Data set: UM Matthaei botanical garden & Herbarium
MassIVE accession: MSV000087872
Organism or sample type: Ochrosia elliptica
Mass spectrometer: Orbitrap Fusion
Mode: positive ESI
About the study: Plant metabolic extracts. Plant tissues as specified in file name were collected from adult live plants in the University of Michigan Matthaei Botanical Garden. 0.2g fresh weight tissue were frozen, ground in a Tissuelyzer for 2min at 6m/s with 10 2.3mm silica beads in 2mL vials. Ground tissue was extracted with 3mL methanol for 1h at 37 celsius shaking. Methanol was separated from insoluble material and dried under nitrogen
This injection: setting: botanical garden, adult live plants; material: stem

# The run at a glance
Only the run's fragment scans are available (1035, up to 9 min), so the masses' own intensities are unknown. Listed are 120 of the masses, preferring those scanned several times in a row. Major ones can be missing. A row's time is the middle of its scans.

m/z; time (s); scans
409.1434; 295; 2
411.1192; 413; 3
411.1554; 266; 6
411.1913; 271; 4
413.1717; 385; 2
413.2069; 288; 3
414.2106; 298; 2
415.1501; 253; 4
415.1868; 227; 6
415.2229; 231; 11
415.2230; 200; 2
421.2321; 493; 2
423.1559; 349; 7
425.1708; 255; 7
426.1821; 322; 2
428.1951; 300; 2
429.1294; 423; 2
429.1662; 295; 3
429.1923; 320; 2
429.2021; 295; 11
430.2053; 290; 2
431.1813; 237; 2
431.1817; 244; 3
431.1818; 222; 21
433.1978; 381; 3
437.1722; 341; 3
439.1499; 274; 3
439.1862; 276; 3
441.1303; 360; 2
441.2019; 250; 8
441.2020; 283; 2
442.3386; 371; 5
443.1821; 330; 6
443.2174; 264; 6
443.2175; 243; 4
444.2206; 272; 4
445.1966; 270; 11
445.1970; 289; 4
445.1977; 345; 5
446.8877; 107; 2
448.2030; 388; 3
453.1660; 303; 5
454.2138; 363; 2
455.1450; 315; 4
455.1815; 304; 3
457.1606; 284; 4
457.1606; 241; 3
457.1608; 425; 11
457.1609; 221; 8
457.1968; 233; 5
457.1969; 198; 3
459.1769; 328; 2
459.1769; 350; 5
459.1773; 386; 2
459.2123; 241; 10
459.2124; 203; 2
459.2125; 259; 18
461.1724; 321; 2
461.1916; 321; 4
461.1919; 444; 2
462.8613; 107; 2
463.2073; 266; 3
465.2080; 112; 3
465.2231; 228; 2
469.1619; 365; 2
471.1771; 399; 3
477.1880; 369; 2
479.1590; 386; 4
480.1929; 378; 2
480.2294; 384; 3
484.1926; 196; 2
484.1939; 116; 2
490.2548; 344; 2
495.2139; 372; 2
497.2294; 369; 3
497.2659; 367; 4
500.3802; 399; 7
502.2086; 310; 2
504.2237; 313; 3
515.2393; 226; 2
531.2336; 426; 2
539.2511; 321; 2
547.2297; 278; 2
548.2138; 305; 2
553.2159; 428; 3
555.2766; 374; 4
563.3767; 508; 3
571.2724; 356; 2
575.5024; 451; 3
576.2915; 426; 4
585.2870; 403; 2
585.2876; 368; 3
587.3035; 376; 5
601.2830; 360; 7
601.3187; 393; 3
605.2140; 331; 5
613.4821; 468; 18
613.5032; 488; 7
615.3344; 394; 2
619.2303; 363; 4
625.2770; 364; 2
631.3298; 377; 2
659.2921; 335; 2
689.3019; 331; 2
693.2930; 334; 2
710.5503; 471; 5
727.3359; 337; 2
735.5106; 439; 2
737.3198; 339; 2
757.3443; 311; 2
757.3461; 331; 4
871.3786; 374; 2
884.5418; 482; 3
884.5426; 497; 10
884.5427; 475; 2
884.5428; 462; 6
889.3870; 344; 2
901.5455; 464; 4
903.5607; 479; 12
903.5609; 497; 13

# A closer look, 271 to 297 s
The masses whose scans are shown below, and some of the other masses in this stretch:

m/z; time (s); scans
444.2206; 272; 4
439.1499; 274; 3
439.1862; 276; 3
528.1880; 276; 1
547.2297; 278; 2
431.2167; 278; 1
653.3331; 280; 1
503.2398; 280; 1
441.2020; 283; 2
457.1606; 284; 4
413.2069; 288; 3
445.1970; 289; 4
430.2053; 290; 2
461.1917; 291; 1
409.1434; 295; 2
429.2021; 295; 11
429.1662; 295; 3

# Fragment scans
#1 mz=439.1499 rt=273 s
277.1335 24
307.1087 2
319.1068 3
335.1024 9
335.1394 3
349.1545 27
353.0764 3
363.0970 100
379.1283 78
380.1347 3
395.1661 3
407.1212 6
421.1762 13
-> Losses from the precursor: C2H4O2 to 379.1283. Ranked ion formulas (unconfirmed): C23H23N2O7+ 0.69. If right, neutral C23H22N2O7, [M+H]+.

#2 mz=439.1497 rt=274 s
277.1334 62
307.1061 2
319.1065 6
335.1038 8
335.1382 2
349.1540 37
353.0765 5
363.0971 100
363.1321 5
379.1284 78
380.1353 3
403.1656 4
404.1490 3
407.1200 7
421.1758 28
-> Losses from the precursor: C2H4O2 to 379.1284. Ranked ion formulas (unconfirmed): C23H23N2O7+ 0.64. If right, neutral C23H22N2O7, [M+H]+.

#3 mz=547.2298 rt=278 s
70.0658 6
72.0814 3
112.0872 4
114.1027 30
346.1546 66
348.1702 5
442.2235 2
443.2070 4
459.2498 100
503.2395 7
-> Low-mass fragments fit 114.1027 C5H12N3+, 70.0658 C4H8N+.

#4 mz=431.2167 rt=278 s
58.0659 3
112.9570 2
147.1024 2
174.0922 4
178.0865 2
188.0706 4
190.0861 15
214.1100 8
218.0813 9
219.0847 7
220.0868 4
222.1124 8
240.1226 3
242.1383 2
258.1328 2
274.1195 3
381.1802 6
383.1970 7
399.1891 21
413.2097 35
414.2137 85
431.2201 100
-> Likely formula C23H30N2O6 ([M+H]+, ion C23H31N2O6+).
Chance of each structure for C23H30N2O6 [M+H]+: COC(=O)C1C2CC3c4[nH]c5cc(OC)ccc5c4CC[N+]3([O-])CC2CC(O)C1OC (in silico) (0.10); other (0.90)

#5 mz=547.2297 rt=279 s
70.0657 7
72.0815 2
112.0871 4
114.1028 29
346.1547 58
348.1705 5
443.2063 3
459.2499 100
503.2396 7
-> Low-mass fragments fit 114.1028 C5H12N3+, 70.0657 C4H8N+.

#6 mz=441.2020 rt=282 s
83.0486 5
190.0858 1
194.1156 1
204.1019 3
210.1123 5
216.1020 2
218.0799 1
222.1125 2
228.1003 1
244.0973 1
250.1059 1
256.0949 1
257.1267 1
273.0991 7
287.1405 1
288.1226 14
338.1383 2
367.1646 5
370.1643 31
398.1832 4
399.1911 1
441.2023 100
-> The ion is C24H29N2O6+.

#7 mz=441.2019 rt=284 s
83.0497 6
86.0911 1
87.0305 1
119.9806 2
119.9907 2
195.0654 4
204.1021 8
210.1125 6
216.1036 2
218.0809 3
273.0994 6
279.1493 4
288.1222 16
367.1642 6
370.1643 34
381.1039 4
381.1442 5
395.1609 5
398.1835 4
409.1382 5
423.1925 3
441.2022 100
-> The ion is C24H29N2O6+.

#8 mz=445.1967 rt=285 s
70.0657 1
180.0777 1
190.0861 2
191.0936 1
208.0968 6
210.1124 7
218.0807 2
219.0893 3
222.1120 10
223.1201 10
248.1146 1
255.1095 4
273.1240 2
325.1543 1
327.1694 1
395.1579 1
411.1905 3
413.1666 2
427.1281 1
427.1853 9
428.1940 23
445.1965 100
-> Likely formula C23H28N2O7 ([M+H]+, ion C23H29N2O7+).
Chance of each structure for C23H28N2O7 [M+H]+: COC(=O)C1=COC(C)C2C[N+]3([O-])CCC4(C(=O)Nc5cc(OC)c(OC)cc54)C3CC12 (0.19); COC(=O)C1=COC(C)C2CN3CCC4(C(=O)N(O)c5cc(OC)c(OC)cc54)C3CC12 (0.04); other (0.77)

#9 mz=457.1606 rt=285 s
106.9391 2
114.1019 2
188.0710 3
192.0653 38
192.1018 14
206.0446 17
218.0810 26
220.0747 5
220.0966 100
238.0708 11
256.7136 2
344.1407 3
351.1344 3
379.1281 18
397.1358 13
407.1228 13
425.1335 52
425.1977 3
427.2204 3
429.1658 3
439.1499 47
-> Losses from the precursor: H2O to 439.1499, CH4O to 425.1335.

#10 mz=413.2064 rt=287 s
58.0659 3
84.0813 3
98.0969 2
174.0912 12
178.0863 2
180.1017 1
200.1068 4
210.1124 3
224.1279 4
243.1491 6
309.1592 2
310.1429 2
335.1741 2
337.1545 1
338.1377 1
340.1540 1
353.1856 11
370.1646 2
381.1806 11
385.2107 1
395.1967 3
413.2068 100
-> Losses from the precursor: H2O to 395.1967, CH4O to 381.1806, C2H4O2 to 353.1856. Likely formula C23H28N2O5 ([M+H]+, ion C23H29N2O5+).

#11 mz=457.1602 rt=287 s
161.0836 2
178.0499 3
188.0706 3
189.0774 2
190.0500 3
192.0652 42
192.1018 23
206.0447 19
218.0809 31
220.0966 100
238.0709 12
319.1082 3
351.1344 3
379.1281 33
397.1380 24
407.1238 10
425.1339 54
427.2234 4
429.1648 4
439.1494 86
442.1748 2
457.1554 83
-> Losses from the precursor: H2O to 439.1494, CH4O to 425.1339, C2H4O2 to 397.1380. Ranked ion formulas (unconfirmed): C23H25N2O8+ 0.82. If right, neutral C23H24N2O8, [M+H]+.

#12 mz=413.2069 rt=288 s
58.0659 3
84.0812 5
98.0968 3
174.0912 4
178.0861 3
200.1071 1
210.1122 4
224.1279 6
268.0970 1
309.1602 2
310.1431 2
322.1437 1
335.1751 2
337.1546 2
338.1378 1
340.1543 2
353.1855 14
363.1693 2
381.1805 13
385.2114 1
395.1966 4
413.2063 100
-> Losses from the precursor: H2O to 395.1966, CH4O to 381.1805, C2H4O2 to 353.1855. Likely formula C23H28N2O5 ([M+H]+, ion C23H29N2O5+).

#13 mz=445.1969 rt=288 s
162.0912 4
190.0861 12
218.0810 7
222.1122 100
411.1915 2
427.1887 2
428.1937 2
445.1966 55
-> Likely formula C23H28N2O7 ([M+H]+, ion C23H29N2O7+).
Chance of each structure for C23H28N2O7 [M+H]+: COC(=O)C1=COC(C)C2CN3CCC4(C(=O)N(O)c5cc(OC)c(OC)cc54)C3CC12 (0.10); COC(=O)C1=COC(C)C2CN3CCC(=O)c4cc(OC)c(OC)cc4NC(=O)C3CC12 (0.09); COC(=O)C1=COC(C)C2CN3CCC4(OC3CC12)C(=O)Nc1cc(OC)c(OC)cc14 (0.05); COC(=O)C1=COC(C)C2C[N+]3([O-])CCC4(C(=O)Nc5cc(OC)c(OC)cc54)C3CC12 (0.04); other (0.72)

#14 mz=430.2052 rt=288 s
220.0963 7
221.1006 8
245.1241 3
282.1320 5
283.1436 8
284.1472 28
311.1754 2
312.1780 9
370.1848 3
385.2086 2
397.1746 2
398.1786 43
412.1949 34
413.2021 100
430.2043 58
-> Losses from the precursor: H2O to 412.1949, CH4O to 398.1786, C6H10O4 to 284.1472.

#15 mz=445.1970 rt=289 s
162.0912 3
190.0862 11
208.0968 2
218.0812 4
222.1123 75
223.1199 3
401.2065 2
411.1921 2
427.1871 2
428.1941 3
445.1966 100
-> Likely formula C23H28N2O7 ([M+H]+, ion C23H29N2O7+).
Chance of each structure for C23H28N2O7 [M+H]+: COC(=O)C1=COC(C)C2CN3CCC4(C(=O)N(O)c5cc(OC)c(OC)cc54)C3CC12 (0.10); COC(=O)C1=COC(C)C2CN3CCC(=O)c4cc(OC)c(OC)cc4NC(=O)C3CC12 (0.09); COC(=O)C1=COC(C)C2CN3CCC4(OC3CC12)C(=O)Nc1cc(OC)c(OC)cc14 (0.05); COC(=O)C1=COC(C)C2C[N+]3([O-])CCC4(C(=O)Nc5cc(OC)c(OC)cc54)C3CC12 (0.04); other (0.72)

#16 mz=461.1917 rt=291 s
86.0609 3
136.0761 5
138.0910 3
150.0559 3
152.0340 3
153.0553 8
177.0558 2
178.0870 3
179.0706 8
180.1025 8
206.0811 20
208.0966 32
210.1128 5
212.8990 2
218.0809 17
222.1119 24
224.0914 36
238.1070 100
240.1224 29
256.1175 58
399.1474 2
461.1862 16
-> Likely formula C23H28N2O8 ([M+H]+, ion C23H29N2O8+).

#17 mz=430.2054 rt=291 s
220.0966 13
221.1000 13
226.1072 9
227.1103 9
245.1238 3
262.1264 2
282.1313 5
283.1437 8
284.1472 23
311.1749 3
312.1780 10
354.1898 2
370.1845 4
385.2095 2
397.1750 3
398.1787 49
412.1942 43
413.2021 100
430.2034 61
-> Losses from the precursor: H2O to 412.1942, CH4O to 398.1787, C6H10O4 to 284.1472. Ion formula probably C23H29N2O6+. The selected precursor is its M+1 isotope peak.

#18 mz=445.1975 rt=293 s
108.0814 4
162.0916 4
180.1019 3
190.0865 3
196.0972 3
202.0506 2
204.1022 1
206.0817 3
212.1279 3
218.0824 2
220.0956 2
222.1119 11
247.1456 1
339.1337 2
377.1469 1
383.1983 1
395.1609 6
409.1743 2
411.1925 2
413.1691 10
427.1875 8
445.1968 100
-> Losses from the precursor: H2O to 427.1875. Likely formula C23H28N2O7 ([M+H]+, ion C23H29N2O7+).
Chance of each structure for C23H28N2O7 [M+H]+: COC(=O)C1=COC(C)C2CN3CCC4(C(=O)N(O)c5cc(OC)c(OC)cc54)C3CC12 (0.08); COC(=O)C1=COC(C)C2C[N+]3([O-])CCC4(C(=O)Nc5cc(OC)c(OC)cc54)C3CC12 (0.05); COC(=O)C1=COC(C)C2CN3CCC4(OC3CC12)C(=O)Nc1cc(OC)c(OC)cc14 (0.05); other (0.82)

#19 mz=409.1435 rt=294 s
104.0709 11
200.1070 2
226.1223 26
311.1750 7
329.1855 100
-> Losses from the precursor: SO3 to 329.1855. Low-mass fragments fit 104.0709 C4H10NO2+. Ranked ion formulas (unconfirmed): C19H25N2O6S+ 0.32.

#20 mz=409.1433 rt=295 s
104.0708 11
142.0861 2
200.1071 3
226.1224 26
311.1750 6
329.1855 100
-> Losses from the precursor: SO3 to 329.1855. Low-mass fragments fit 104.0708 C4H10NO2+. Ranked ion formulas (unconfirmed): C19H25N2O6S+ 0.61. If right, neutral C19H24N2O6S, [M+H]+.

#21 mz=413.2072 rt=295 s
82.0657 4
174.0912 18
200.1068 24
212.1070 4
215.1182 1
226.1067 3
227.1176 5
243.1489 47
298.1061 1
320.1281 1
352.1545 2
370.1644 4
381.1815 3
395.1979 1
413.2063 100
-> Likely formula C23H28N2O5 ([M+H]+, ion C23H29N2O5+).
Chance of each structure for C23H28N2O5 [M+H]+: COC=C(C(=O)OC)C1CC2c3c(c4c(OC)cccc4n3C)CCN2CC1C=O (0.15); other (0.85)

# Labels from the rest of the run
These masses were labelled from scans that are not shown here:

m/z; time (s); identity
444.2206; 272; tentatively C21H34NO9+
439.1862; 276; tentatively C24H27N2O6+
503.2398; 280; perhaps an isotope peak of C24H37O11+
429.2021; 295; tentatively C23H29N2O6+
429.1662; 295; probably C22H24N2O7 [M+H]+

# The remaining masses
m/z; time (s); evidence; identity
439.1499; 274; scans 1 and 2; unlabelled
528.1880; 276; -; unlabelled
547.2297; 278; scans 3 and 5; unlabelled
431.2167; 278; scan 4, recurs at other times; probably C23H30N2O6 [M+H]+ (perhaps background, or a peak's tail)
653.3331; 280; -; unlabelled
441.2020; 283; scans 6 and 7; C24H29N2O6+
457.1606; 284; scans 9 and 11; unlabelled
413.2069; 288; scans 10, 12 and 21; probably C23H28N2O5 [M+H]+
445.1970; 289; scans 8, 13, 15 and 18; probably C23H28N2O7 [M+H]+
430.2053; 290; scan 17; perhaps an isotope peak of C23H29N2O6+
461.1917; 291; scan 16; probably C23H28N2O8 [M+H]+
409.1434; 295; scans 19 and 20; unlabelled